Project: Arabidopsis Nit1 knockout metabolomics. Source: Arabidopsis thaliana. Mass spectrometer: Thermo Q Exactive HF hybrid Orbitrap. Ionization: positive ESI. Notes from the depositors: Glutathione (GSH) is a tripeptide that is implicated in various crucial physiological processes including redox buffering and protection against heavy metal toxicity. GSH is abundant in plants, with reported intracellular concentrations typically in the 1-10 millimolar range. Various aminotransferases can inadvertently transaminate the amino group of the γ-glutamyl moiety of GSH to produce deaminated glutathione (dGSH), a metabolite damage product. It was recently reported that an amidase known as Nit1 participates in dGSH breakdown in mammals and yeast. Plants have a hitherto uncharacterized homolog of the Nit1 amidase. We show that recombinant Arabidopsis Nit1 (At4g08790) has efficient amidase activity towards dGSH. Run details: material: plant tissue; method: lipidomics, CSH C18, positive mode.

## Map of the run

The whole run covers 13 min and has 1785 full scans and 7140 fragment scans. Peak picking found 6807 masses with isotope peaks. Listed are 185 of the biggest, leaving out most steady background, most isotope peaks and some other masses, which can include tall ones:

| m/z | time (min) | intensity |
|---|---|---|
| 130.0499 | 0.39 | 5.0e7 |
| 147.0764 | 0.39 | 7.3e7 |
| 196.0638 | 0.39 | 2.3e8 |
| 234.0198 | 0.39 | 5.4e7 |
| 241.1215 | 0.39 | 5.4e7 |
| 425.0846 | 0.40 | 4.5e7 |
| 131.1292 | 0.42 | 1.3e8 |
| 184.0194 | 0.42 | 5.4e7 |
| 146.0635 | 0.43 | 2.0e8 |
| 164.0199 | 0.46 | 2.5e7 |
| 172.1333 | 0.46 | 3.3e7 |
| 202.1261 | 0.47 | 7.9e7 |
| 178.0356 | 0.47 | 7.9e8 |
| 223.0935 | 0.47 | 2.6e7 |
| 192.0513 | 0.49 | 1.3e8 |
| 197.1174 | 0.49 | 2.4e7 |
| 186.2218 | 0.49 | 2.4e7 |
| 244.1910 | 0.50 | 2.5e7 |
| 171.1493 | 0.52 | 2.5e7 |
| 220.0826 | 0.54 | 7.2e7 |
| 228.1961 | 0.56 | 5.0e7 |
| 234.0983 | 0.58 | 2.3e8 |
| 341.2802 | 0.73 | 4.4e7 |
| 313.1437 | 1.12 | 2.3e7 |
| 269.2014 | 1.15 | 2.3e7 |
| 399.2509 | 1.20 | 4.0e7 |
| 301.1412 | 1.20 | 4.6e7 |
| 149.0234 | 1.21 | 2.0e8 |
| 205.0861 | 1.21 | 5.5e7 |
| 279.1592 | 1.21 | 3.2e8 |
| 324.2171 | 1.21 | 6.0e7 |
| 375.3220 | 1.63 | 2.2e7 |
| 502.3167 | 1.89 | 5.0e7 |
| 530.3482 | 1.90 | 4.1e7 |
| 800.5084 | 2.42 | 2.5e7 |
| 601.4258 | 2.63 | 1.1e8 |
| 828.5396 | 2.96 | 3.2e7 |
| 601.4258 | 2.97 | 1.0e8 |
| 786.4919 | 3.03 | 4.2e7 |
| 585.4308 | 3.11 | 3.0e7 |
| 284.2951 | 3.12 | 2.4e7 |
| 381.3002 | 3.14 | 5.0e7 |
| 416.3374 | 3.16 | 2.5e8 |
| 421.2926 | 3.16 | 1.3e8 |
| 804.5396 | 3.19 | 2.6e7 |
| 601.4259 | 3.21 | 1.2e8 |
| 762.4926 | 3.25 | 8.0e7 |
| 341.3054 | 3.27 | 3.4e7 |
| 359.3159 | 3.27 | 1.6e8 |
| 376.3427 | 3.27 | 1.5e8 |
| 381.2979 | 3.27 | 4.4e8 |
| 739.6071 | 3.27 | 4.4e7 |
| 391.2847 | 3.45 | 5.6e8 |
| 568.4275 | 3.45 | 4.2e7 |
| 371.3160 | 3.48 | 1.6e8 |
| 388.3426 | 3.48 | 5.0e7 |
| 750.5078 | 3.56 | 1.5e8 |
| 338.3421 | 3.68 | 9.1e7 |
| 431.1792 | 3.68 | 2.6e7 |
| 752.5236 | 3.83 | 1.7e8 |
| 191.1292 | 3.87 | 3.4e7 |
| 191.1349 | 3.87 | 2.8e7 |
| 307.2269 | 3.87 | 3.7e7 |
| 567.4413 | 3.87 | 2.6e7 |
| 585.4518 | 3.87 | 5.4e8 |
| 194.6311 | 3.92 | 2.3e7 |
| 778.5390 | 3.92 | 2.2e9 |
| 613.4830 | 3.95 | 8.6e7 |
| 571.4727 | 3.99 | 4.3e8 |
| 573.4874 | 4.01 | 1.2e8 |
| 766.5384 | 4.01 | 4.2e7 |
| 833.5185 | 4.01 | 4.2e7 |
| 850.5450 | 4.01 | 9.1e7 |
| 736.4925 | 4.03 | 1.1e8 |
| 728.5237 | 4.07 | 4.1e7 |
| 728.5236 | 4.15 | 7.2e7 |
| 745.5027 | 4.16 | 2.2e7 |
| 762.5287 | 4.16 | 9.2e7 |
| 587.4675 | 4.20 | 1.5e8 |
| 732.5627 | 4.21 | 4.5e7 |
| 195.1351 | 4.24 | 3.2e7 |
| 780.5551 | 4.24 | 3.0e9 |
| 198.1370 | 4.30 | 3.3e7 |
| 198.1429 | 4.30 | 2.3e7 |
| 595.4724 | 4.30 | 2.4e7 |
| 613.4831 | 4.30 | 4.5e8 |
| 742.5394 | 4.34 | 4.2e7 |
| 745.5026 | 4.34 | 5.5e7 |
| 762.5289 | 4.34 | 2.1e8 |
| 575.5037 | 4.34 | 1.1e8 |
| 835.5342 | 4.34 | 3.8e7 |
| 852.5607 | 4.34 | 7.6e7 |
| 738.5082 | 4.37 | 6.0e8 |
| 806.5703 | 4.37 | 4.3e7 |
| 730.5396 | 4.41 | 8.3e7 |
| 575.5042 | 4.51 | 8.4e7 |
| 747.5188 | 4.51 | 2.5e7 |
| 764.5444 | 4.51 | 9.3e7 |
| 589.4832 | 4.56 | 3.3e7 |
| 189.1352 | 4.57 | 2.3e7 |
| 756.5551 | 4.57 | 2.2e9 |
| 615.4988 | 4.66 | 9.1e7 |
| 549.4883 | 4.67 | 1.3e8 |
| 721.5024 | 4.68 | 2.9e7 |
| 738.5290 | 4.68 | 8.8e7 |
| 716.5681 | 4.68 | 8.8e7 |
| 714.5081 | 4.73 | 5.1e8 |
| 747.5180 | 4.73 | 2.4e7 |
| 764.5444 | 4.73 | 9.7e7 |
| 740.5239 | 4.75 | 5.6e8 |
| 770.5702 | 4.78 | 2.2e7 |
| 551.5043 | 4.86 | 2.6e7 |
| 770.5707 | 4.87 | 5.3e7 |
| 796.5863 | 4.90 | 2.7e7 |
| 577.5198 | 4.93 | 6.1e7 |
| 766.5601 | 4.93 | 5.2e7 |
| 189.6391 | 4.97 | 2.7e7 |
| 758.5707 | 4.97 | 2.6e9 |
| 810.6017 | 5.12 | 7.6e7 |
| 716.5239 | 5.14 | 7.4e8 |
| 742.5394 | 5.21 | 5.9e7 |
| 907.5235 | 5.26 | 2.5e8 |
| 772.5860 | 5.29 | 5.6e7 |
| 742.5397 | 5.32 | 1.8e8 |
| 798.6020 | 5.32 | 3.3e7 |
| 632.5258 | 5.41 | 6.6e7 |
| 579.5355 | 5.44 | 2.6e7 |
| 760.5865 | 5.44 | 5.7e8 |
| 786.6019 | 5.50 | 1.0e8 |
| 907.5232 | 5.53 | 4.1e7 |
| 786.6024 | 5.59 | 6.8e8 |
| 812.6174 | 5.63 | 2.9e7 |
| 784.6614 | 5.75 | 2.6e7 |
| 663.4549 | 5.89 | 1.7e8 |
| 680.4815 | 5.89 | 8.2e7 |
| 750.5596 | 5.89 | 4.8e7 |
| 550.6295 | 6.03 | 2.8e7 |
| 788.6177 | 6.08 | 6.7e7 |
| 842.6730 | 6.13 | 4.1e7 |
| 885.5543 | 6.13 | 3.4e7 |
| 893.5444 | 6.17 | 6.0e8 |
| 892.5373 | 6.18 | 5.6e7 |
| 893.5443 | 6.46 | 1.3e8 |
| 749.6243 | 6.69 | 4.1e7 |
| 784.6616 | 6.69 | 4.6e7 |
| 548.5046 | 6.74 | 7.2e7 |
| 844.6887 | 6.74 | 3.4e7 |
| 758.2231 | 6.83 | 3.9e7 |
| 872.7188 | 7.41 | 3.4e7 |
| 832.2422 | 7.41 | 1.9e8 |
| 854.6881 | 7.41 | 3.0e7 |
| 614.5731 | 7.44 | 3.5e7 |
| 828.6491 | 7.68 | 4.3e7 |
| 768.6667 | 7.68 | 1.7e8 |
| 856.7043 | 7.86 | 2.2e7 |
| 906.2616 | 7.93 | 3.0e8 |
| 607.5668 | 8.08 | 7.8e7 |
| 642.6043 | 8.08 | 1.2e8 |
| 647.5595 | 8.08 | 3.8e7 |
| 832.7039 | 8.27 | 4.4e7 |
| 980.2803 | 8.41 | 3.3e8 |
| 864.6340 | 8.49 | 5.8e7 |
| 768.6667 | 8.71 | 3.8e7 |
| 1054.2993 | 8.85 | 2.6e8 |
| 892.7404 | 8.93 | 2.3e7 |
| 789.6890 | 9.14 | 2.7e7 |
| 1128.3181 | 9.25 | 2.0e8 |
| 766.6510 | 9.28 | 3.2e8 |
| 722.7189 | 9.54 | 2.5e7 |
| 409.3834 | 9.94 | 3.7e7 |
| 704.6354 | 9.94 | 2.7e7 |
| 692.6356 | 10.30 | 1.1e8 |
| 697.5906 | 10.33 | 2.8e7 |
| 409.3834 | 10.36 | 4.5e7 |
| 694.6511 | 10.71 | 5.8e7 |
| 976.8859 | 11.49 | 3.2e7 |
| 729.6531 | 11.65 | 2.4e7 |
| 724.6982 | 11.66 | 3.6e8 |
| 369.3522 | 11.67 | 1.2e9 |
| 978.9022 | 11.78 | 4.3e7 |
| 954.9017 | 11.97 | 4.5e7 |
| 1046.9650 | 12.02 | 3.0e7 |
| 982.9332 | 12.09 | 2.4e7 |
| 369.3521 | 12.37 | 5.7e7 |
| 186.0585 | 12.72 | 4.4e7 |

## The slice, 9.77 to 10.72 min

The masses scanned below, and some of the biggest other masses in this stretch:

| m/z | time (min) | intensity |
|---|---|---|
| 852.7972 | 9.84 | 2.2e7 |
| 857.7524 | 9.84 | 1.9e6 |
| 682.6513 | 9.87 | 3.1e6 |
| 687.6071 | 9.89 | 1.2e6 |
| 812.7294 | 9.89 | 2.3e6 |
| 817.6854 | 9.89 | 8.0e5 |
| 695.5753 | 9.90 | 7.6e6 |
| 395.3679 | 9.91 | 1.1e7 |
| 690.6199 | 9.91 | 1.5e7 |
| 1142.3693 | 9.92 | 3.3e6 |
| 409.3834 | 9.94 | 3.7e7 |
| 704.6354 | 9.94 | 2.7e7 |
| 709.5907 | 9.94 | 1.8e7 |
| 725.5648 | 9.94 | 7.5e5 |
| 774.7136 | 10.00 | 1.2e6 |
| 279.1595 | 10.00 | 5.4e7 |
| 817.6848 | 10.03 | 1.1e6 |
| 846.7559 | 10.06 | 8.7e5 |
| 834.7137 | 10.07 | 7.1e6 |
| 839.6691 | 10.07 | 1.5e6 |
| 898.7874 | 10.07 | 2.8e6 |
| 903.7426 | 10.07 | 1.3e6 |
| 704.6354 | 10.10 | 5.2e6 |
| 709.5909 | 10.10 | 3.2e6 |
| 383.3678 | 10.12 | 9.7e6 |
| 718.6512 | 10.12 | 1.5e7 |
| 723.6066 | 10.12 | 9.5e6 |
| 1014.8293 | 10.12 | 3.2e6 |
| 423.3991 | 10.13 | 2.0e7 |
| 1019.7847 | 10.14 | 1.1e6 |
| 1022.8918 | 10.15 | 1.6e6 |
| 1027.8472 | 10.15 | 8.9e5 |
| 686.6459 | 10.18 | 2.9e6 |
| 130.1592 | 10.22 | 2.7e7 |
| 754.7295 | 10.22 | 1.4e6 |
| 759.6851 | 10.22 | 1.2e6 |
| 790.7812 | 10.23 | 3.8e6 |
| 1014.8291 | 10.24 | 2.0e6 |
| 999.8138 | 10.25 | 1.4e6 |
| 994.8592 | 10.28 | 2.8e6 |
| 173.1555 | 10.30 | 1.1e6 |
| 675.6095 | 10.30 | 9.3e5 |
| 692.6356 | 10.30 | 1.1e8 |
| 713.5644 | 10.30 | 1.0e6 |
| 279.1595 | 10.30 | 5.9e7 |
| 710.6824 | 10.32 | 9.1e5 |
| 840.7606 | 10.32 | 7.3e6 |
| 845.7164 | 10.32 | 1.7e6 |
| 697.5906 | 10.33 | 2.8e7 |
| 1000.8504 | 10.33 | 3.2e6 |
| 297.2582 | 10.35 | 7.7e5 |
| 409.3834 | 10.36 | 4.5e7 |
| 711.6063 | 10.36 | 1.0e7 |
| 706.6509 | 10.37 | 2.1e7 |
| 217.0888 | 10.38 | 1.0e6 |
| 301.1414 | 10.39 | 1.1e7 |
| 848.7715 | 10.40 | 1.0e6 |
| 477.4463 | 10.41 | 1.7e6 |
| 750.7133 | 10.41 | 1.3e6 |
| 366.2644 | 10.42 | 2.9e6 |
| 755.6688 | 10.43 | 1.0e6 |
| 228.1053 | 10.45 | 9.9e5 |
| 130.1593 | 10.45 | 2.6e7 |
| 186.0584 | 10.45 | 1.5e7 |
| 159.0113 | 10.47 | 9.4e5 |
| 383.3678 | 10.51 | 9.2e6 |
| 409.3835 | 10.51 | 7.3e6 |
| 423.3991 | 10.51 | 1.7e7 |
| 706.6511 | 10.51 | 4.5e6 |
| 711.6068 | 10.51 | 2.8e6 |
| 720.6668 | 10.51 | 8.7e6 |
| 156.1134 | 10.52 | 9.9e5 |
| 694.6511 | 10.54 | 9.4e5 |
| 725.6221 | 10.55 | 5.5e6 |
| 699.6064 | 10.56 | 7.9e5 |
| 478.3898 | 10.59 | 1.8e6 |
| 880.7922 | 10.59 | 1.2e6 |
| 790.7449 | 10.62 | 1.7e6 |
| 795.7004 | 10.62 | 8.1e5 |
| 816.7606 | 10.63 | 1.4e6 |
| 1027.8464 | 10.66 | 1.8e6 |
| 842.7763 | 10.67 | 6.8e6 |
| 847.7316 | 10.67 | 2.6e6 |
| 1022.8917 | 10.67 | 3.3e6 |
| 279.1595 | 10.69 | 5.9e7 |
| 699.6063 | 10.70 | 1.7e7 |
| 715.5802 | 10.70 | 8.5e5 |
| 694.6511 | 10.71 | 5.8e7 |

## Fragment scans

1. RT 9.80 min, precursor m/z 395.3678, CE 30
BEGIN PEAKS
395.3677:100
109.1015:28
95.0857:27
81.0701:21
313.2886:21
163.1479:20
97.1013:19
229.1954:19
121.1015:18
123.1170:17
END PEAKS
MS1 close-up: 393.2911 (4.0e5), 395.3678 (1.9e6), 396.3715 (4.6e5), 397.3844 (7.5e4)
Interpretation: Composition C29H47+; not identified further. Confidence 0.99. Class: Steroids and steroid derivatives. May be an in-source fragment.

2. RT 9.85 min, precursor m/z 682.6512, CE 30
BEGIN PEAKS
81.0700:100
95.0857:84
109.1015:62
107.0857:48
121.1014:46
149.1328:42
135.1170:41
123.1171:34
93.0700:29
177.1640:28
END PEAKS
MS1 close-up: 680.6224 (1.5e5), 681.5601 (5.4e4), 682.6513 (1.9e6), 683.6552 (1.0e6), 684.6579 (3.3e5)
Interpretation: Ion C46H84NO2+, likely [M+NH4]+ of C46H80O2; structure open. Confidence 0.81.

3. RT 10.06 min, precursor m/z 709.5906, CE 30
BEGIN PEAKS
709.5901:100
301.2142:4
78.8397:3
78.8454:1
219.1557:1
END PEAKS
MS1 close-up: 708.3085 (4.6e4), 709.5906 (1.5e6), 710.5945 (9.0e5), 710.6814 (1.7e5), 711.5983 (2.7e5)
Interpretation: Ion formula probably C48H78NaO2+. Another ion of the same compound would help confirm this.

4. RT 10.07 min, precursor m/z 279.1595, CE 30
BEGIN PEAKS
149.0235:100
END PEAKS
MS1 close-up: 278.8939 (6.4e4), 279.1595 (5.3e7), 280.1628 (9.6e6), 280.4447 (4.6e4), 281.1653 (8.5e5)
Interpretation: Tentatively Dibutyl phthalate, CCCCOC(=O)c1ccccc1C(=O)OCCCC or a related isomer (C16H22O4, [M+H]+). Confidence 0.61. Class: Benzene and substituted derivatives.
Candidates for C16H22O4 [M+H]+, with the chance of each:
Dibutyl phthalate, CCCCOC(=O)c1ccccc1C(=O)OCCCC, p=0.48
Diisobutyl phthalate, CC(C)COC(=O)c1ccccc1C(=O)OCC(C)C, p=0.07
Octyl hydrogen phthalate, CCCCCCCCOC(=O)c1ccccc1C(=O)O, p=0.05
MEHP, CCCCC(CC)COC(=O)c1ccccc1C(=O)O, p=0.04
something else, p=0.36

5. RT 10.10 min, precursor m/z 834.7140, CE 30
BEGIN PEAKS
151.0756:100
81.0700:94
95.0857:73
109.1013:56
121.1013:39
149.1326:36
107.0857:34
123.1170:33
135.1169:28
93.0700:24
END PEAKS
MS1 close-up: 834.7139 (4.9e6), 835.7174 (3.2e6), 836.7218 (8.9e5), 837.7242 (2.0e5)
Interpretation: Fragments with one fitting formula: 151.0756 C9H11O2+, 121.1013 C9H13+, 109.1013 C8H13+, 95.0857 C7H11+, 81.0700 C6H9+. Formula: undetermined. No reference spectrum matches.

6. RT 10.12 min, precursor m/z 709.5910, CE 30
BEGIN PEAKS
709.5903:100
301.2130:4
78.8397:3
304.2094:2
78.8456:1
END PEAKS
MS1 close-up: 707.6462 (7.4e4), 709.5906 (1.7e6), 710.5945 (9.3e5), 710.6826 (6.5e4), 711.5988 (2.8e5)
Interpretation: Ion formula probably C48H78NaO2+. Another ion of the same compound would help confirm this.

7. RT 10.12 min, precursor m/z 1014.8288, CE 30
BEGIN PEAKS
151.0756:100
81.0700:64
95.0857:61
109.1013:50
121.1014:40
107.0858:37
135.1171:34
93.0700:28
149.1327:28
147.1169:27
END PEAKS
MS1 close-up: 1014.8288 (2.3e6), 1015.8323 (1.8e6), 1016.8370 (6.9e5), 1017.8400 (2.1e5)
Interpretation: Fragments with one fitting formula: 151.0756 C9H11O2+, 121.1014 C9H13+, 109.1013 C8H13+, 95.0857 C7H11+, 81.0700 C6H9+. Formula: undetermined. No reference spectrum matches.

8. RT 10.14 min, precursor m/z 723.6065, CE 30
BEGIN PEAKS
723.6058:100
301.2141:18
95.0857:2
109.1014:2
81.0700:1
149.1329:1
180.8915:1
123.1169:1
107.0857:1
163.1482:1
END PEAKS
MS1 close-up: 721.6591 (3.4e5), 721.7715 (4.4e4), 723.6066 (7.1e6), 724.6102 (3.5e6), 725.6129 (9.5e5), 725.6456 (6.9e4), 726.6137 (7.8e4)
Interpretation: Ion C49H80NaO2+, likely [M+Na]+ of C49H80O2; structure open. Confidence 0.86.

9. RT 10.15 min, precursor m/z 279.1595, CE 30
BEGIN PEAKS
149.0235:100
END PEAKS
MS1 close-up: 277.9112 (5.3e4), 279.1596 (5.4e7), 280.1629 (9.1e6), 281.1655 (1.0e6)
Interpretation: Tentatively Dibutyl phthalate, CCCCOC(=O)c1ccccc1C(=O)OCCCC or a related isomer (C16H22O4, [M+H]+). Confidence 0.64. Class: Benzene and substituted derivatives.
Candidates for C16H22O4 [M+H]+, with the chance of each:
Dibutyl phthalate, CCCCOC(=O)c1ccccc1C(=O)OCCCC, p=0.48
Diisobutyl phthalate, CC(C)COC(=O)c1ccccc1C(=O)OCC(C)C, p=0.07
Octyl hydrogen phthalate, CCCCCCCCOC(=O)c1ccccc1C(=O)O, p=0.05
MEHP, CCCCC(CC)COC(=O)c1ccccc1C(=O)O, p=0.04
something else, p=0.36

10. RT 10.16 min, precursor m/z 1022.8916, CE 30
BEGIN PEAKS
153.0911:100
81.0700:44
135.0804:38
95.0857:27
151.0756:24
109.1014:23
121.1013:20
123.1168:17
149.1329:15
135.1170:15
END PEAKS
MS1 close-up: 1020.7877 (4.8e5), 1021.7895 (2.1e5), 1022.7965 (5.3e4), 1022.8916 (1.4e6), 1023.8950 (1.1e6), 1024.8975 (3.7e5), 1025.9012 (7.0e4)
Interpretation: Fragments with one fitting formula: 153.0911 C9H13O2+, 151.0756 C9H11O2+, 135.0804 C9H11O+, 95.0857 C7H11+, 81.0700 C6H9+. Formula: undetermined. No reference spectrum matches.

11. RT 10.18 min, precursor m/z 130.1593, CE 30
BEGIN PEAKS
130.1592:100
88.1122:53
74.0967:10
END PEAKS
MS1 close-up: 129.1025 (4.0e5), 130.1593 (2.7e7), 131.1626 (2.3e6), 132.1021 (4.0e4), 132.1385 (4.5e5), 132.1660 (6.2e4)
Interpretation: Precursor loses C3H6 to 88.1122, C4H8 to 74.0967. Composition C8H20N+; not identified further. Confidence 1.00. Class: Organonitrogen compounds.

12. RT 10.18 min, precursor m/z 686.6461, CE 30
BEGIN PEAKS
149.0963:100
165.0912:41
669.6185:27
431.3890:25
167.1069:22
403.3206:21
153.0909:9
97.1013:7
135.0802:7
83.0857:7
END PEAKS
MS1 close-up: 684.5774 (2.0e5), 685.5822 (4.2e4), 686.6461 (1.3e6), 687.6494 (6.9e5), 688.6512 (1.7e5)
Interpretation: Precursor loses NH3 to 669.6185. Tentatively CCCCCCCCCCCCCCCC(=O)Oc1c(C)c(C)c2c(c1C)CCC(C)(CCCC(C)CCCC(C)CCCC(C)C)O2 or a related isomer (C45H80O3, [M+NH4]+). Confidence 0.68.

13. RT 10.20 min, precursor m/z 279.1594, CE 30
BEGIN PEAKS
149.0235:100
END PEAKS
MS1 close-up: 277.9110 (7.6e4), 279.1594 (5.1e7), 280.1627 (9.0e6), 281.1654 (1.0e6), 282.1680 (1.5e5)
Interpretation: Tentatively Dibutyl phthalate, CCCCOC(=O)c1ccccc1C(=O)OCCCC or a related isomer (C16H22O4, [M+H]+). Confidence 0.61. Class: Benzene and substituted derivatives.
Candidates for C16H22O4 [M+H]+, with the chance of each:
Dibutyl phthalate, CCCCOC(=O)c1ccccc1C(=O)OCCCC, p=0.47
Diisobutyl phthalate, CC(C)COC(=O)c1ccccc1C(=O)OCC(C)C, p=0.07
Octyl hydrogen phthalate, CCCCCCCCOC(=O)c1ccccc1C(=O)O, p=0.06
MEHP, CCCCC(CC)COC(=O)c1ccccc1C(=O)O, p=0.04
something else, p=0.36

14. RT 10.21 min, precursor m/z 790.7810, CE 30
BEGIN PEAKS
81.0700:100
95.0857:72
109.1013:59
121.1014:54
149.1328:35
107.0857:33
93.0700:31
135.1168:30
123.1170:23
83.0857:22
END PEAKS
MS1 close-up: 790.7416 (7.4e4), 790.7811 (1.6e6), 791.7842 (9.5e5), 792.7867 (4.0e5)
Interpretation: Ion formula probably C55H100NO+. Confidence 0.58.

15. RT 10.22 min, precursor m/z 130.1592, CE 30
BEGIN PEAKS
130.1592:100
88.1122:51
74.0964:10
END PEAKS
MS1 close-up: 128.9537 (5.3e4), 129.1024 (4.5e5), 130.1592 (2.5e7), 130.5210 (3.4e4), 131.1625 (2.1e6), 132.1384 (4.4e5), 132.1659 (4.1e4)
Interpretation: Precursor loses C3H6 to 88.1122, C4H8 to 74.0964. Composition C8H20N+; not identified further. Confidence 1.00. Class: Organonitrogen compounds.

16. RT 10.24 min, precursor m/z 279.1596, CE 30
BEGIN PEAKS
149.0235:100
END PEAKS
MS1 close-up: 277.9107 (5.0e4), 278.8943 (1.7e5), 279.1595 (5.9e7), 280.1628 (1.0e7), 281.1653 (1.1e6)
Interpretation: Tentatively Dibutyl phthalate, CCCCOC(=O)c1ccccc1C(=O)OCCCC or a related isomer (C16H22O4, [M+H]+). Confidence 0.61.
Candidates for C16H22O4 [M+H]+, with the chance of each:
Dibutyl phthalate, CCCCOC(=O)c1ccccc1C(=O)OCCCC, p=0.48
Diisobutyl phthalate, CC(C)COC(=O)c1ccccc1C(=O)OCC(C)C, p=0.07
Octyl hydrogen phthalate, CCCCCCCCOC(=O)c1ccccc1C(=O)O, p=0.05
something else, p=0.40

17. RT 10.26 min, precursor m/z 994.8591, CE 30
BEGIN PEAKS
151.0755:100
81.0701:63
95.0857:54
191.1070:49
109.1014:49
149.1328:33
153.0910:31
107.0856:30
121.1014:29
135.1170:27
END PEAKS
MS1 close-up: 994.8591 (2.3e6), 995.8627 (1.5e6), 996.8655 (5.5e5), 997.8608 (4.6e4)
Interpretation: Fragments with one fitting formula: 151.0755 C9H11O2+, 149.1328 C11H17+, 109.1014 C8H13+, 95.0857 C7H11+, 81.0701 C6H9+. Formula: undetermined. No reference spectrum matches.

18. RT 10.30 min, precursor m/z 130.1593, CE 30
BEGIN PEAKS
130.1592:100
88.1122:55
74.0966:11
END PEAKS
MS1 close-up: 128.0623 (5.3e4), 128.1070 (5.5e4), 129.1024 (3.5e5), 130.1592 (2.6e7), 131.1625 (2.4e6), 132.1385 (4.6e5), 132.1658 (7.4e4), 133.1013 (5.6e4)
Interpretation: Precursor loses C3H6 to 88.1122, C4H8 to 74.0966. Composition C8H20N+; not identified further. Confidence 1.00. Class: Organonitrogen compounds.

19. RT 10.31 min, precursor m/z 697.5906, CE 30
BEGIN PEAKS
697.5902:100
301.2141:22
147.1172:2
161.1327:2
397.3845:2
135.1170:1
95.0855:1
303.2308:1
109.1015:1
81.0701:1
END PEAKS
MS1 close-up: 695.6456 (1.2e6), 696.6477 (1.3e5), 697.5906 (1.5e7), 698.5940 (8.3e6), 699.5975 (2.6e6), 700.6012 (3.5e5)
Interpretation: Ion C47H78NaO2+, likely [M+Na]+ of C47H78O2; structure open. Confidence 0.77. Class: Steroids and steroid derivatives.

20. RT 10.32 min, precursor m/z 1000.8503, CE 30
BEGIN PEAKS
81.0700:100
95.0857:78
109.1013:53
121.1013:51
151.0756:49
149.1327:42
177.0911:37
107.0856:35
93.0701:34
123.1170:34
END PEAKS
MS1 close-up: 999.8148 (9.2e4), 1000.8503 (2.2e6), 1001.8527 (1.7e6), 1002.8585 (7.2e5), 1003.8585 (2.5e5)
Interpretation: Fragments with one fitting formula: 151.0756 C9H11O2+, 121.1013 C9H13+, 109.1013 C8H13+, 95.0857 C7H11+, 81.0700 C6H9+. Formula: undetermined. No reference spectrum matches.

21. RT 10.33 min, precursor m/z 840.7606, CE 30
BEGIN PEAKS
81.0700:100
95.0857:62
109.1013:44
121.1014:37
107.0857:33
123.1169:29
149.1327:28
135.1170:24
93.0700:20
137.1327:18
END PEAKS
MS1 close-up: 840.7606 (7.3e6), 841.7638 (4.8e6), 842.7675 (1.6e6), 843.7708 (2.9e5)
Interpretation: Ion C58H98NO2+, likely [M+NH4]+ of C58H94O2; structure open. Confidence 0.72.

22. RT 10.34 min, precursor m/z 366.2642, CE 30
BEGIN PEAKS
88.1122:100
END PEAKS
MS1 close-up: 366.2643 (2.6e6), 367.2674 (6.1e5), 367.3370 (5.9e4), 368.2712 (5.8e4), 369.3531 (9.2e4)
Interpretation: Ion formula probably C21H36NO4+. Confidence 0.89.

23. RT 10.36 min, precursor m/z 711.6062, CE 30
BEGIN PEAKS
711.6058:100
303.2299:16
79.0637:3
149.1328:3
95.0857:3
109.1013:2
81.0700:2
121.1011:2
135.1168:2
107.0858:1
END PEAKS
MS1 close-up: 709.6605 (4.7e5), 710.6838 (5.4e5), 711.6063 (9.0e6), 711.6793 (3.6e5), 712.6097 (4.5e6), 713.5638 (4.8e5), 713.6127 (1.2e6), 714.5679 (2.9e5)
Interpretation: Ion C48H80NaO2+, likely [M+Na]+ of C48H80O2; structure open. Confidence 0.86. Class: Steroids and steroid derivatives. Another ion of the same compound would help confirm this.

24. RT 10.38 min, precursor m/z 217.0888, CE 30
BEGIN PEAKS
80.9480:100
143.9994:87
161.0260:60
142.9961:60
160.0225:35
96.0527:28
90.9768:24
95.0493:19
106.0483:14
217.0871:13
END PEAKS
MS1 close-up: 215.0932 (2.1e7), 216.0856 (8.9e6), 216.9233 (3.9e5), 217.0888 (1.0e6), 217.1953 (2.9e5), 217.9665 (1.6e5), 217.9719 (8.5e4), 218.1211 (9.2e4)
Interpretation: Precursor loses C4H8 to 161.0260. Fragments with one fitting formula: 95.0493 C6H7O+. Formula: undetermined. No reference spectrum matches.

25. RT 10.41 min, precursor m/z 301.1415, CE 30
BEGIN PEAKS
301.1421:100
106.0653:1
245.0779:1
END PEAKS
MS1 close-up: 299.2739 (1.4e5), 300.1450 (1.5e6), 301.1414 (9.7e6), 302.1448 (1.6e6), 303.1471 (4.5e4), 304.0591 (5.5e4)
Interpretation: Precursor loses C4H8 to 245.0779. Composition C16H22NaO4+; not identified further. A better scan would help confirm this.

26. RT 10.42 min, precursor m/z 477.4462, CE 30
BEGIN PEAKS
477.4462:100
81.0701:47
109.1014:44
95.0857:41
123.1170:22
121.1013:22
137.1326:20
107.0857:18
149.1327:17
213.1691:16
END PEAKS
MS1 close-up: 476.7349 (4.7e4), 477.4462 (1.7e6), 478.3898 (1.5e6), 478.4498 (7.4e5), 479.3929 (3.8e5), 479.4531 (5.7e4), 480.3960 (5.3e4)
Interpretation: Fragments with one fitting formula: 123.1170 C9H15+, 121.1013 C9H13+, 109.1014 C8H13+, 95.0857 C7H11+, 81.0701 C6H9+. Ranked ion formulas (unconfirmed): C35H57+ 0.89. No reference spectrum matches.

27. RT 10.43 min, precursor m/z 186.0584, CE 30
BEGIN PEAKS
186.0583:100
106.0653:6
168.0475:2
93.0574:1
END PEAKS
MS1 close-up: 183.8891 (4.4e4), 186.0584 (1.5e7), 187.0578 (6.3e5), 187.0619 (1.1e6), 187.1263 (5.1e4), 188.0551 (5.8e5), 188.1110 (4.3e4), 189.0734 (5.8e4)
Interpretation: Precursor loses H2O to 168.0475. Ion formula probably C8H12NO2S+. This spectrum alone may not be enough to confirm it. Confidence 0.84.

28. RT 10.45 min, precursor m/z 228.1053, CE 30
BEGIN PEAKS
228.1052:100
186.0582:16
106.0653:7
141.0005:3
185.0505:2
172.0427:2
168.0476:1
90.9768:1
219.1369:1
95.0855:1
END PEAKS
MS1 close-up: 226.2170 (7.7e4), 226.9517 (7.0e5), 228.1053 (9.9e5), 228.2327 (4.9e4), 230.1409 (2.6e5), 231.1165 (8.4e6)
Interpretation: Precursor loses C3H6 to 186.0582, C4H8 to 172.0427. Fragments with one fitting formula: 106.0653 C7H8N+. Ranked ion formulas (unconfirmed): C11H18NO2S+ 0.88. The first would be C11H17NO2S as [M+H]+. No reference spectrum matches.

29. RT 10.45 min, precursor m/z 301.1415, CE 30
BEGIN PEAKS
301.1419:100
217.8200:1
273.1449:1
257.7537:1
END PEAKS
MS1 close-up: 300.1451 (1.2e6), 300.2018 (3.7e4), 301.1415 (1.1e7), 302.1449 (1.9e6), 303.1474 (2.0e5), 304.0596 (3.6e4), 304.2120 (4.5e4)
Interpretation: Composition C16H22NaO4+; not identified further. A better scan would help confirm this.

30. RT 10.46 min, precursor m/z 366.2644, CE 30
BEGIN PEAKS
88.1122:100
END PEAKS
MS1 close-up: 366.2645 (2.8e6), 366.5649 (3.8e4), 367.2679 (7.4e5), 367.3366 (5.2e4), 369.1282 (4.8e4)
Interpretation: Ion formula probably C21H36NO4+. Confidence 0.90.
Candidates for C21H32O4 [M+NH4]+, with the chance of each:
CC(=O)C1(O)CCC2C3CCC4CC(O)CCC4(C)C3C(=O)CC21C, p=0.11
something else, p=0.89

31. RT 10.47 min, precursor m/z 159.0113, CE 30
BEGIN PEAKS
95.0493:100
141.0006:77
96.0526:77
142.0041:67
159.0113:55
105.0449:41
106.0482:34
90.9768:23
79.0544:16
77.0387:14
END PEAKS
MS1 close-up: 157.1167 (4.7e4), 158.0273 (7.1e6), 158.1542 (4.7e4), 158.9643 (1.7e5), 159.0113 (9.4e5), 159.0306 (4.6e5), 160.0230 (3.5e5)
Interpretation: Precursor loses H2O to 141.0006, SO3 to 79.0544. Best structure, with high confidence: Benzenesulfonic acid, O=S(=O)(O)c1ccccc1 (C6H6O3S, [M+H]+).

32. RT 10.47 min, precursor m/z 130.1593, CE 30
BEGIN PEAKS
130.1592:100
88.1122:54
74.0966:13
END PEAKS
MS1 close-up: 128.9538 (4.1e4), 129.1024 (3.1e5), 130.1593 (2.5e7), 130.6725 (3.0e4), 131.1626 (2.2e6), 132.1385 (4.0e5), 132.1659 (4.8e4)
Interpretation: Precursor loses C3H6 to 88.1122, C4H8 to 74.0966. Composition C8H20N+; not identified further. Confidence 1.00.

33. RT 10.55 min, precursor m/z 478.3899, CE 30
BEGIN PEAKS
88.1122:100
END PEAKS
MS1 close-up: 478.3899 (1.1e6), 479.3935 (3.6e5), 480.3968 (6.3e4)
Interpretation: Composition C29H52NO4+; not identified further. A better scan would help confirm this. Confidence 0.97.

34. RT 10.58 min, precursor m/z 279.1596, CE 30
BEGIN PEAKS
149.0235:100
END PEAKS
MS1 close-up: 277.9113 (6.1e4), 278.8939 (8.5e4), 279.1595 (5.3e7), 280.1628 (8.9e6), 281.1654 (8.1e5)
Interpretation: Tentatively Dibutyl phthalate, CCCCOC(=O)c1ccccc1C(=O)OCCCC or a related isomer (C16H22O4, [M+H]+). Confidence 0.61. Class: Benzene and substituted derivatives.
Candidates for C16H22O4 [M+H]+, with the chance of each:
Dibutyl phthalate, CCCCOC(=O)c1ccccc1C(=O)OCCCC, p=0.47
Diisobutyl phthalate, CC(C)COC(=O)c1ccccc1C(=O)OCC(C)C, p=0.07
Octyl hydrogen phthalate, CCCCCCCCOC(=O)c1ccccc1C(=O)O, p=0.05
something else, p=0.41

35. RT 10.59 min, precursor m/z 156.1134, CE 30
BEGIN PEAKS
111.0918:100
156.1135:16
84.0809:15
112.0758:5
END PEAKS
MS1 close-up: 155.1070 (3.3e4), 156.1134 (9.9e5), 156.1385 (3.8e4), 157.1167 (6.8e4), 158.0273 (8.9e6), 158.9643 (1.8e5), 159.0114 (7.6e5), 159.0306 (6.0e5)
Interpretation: Precursor loses CH3NO to 111.0918. Ion C7H14N3O+, likely [M+H]+ of C7H13N3O; structure open. Confidence 0.71. Class: Carboxylic acids and derivatives.

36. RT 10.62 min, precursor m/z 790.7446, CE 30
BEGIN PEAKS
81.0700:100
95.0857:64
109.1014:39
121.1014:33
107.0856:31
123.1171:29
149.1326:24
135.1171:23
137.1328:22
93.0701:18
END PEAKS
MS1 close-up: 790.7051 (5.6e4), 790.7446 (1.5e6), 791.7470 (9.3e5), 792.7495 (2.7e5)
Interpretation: Ion formula probably C54H96NO2+. Confidence 0.59.

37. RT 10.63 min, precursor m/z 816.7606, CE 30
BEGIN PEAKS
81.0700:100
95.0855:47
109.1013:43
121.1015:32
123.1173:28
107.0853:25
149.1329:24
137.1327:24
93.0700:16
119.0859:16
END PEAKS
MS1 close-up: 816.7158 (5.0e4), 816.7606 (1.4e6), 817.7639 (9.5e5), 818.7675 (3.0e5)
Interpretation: Fragments with one fitting formula: 123.1173 C9H15+, 121.1015 C9H13+, 109.1013 C8H13+, 95.0855 C7H11+, 81.0700 C6H9+. Formula: undetermined. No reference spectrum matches.

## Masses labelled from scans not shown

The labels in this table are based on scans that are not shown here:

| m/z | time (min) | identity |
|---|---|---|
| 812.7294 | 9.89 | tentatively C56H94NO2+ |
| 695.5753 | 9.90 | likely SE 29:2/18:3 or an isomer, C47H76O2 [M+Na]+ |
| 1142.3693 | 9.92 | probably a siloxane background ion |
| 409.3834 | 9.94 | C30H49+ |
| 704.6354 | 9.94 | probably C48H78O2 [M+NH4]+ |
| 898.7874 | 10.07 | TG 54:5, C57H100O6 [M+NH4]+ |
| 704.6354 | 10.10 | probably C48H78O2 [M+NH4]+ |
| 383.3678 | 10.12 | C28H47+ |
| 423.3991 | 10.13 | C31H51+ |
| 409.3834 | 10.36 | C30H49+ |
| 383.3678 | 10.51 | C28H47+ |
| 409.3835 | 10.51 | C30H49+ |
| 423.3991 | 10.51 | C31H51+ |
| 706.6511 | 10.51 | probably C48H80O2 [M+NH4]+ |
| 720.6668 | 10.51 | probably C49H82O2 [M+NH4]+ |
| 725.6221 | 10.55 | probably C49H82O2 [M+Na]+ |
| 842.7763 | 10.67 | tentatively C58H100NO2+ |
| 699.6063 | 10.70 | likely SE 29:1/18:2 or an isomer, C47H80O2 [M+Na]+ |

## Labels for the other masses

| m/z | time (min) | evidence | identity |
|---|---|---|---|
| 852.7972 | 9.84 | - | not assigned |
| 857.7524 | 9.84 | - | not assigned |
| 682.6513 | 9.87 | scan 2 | probably C46H80O2 [M+NH4]+ |
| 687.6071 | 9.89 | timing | probably [M+Na]+ of the molecule that gives 682.6513 (C46H80O2) |
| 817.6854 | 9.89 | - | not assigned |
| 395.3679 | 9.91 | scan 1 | C29H47+ |
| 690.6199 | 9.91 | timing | probably [M+NH4]+ of the molecule that gives 695.5753 (likely SE 29:2/18:3 or an isomer) |
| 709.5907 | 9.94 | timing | probably [M+Na]+ of the molecule that gives 704.6354 (C48H78O2) |
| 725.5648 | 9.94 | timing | probably [M+K]+ of the molecule that gives 704.6354 (C48H78O2) |
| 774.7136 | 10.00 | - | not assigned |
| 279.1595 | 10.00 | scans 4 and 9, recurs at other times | tentatively Dibutyl phthalate or an isomer, C16H22O4 [M+H]+, usually a lab contaminant (perhaps background, or a peak's tail) |
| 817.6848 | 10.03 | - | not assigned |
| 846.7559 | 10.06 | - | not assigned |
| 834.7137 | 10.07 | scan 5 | not assigned |
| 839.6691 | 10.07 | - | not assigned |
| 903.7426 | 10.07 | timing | probably [M+Na]+ of the molecule that gives 898.7874 (TG 54:5) |
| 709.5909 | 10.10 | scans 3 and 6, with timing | probably [M+Na]+ of the molecule that gives 704.6354 (C48H78O2) |
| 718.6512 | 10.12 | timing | probably [M+NH4]+ of the molecule that gives 723.6066 (C49H80O2) |
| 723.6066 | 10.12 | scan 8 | probably C49H80O2 [M+Na]+ |
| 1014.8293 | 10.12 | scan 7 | not assigned |
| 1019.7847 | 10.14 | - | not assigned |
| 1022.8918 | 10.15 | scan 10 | not assigned |
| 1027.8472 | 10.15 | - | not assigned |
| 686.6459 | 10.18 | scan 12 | tentatively CCCCCCCCCCCCCCCC(=O)Oc1c(C)c(C)c2c(c1C)CCC(C)(CCCC(C)CCCC(C)CCCC(C)C)O2 or an isomer, C45H80O3 [M+NH4]+ |
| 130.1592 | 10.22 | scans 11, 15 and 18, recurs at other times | C8H20N+ (perhaps background, or a peak's tail) |
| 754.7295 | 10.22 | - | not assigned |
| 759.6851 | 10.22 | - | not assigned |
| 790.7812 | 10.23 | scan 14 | tentatively C55H100NO+ |
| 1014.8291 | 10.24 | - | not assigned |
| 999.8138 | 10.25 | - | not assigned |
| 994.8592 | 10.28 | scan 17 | not assigned |
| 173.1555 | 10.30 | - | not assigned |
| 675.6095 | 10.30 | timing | probably [M+H]+ of the molecule that gives 697.5906 (C47H78O2) |
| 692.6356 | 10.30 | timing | probably [M+NH4]+ of the molecule that gives 697.5906 (C47H78O2) |
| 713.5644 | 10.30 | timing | probably [M+K]+ of the molecule that gives 697.5906 (C47H78O2) |
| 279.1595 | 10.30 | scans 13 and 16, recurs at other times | tentatively Dibutyl phthalate or an isomer, C16H22O4 [M+H]+, usually a lab contaminant (perhaps background, or a peak's tail) |
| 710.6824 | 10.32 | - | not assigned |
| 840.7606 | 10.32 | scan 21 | probably C58H94O2 [M+NH4]+ |
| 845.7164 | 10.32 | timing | probably [M+Na]+ of the molecule that gives 840.7606 (C58H94O2) |
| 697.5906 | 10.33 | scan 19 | probably C47H78O2 [M+Na]+ |
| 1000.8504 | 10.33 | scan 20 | not assigned |
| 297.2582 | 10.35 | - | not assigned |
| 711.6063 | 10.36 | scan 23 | probably C48H80O2 [M+Na]+ |
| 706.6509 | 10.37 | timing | probably [M+NH4]+ of the molecule that gives 711.6063 (C48H80O2) |
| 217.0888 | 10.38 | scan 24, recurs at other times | not assigned (perhaps background, or a peak's tail) |
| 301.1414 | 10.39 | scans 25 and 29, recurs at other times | probably C16H22NaO4+ (perhaps background, or a peak's tail) |
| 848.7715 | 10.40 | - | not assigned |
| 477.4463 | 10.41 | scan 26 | not assigned |
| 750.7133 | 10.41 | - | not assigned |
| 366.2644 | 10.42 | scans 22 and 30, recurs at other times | tentatively C21H36NO4+ (perhaps background, or a peak's tail) |
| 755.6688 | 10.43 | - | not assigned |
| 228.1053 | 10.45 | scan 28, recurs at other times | not assigned (perhaps background, or a peak's tail) |
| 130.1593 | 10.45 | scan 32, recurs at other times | C8H20N+ (perhaps background, or a peak's tail) |
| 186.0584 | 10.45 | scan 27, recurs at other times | tentatively C8H12NO2S+ (perhaps background, or a peak's tail) |
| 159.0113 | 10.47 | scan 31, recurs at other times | likely Benzenesulfonic acid, C6H6O3S [M+H]+, usually a lab contaminant (perhaps background, or a peak's tail) |
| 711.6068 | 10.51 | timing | probably [M+Na]+ of the molecule that gives 706.6511 (C48H80O2) |
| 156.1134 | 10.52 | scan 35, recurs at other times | probably C7H13N3O [M+H]+ (perhaps background, or a peak's tail) |
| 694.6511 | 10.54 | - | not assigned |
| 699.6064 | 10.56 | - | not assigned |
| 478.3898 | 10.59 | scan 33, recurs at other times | probably C29H52NO4+ (perhaps background, or a peak's tail) |
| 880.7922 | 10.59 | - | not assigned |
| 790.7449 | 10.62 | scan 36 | tentatively C54H96NO2+ |
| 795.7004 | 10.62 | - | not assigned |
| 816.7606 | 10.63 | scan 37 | not assigned |
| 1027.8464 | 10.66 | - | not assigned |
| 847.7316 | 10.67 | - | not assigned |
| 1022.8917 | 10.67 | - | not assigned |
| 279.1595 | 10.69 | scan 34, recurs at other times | tentatively Dibutyl phthalate or an isomer, C16H22O4 [M+H]+, usually a lab contaminant (perhaps background, or a peak's tail) |
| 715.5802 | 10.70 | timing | probably [M+K]+ of the molecule that gives 699.6063 (likely SE 29:1/18:2 or an isomer) |
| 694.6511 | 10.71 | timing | probably [M+NH4]+ of the molecule that gives 699.6063 (likely SE 29:1/18:2 or an isomer) |

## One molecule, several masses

- At 9.87 min, 2 masses probably come from one molecule, C46H80O2: 682.6513 [M+NH4]+ and 687.6071 [M+Na]+.
- At 9.90 min, 2 masses probably come from one molecule, likely SE 29:2/18:3 or an isomer (C47H76O2): 695.5753 [M+Na]+ and 690.6199 [M+NH4]+.
- At 9.94 min, 3 masses probably come from one molecule, C48H78O2: 704.6354 [M+NH4]+, 709.5907 [M+Na]+ and 725.5648 [M+K]+.
- At 10.07 min, 2 masses probably come from one molecule, TG 54:5 (C57H100O6): 898.7874 [M+NH4]+ and 903.7426 [M+Na]+.
- At 10.10 min, 2 masses probably come from one molecule, C48H78O2: 704.6354 [M+NH4]+ and 709.5909 [M+Na]+.
- At 10.12 min, 2 masses probably come from one molecule, C49H80O2: 723.6066 [M+Na]+ and 718.6512 [M+NH4]+.
- At 10.32 min, 2 masses probably come from one molecule, C58H94O2: 840.7606 [M+NH4]+ and 845.7164 [M+Na]+.
- At 10.33 min, 4 masses probably come from one molecule, C47H78O2: 697.5906 [M+Na]+, 675.6095 [M+H]+, 692.6356 [M+NH4]+ and 713.5644 [M+K]+.
- At 10.36 min, 2 masses probably come from one molecule, C48H80O2: 711.6063 [M+Na]+ and 706.6509 [M+NH4]+.
- At 10.51 min, 2 masses probably come from one molecule, C48H80O2: 706.6511 [M+NH4]+ and 711.6068 [M+Na]+.
- At 10.70 min, 3 masses probably come from one molecule, likely SE 29:1/18:2 or an isomer (C47H80O2): 699.6063 [M+Na]+, 694.6511 [M+NH4]+ and 715.5802 [M+K]+.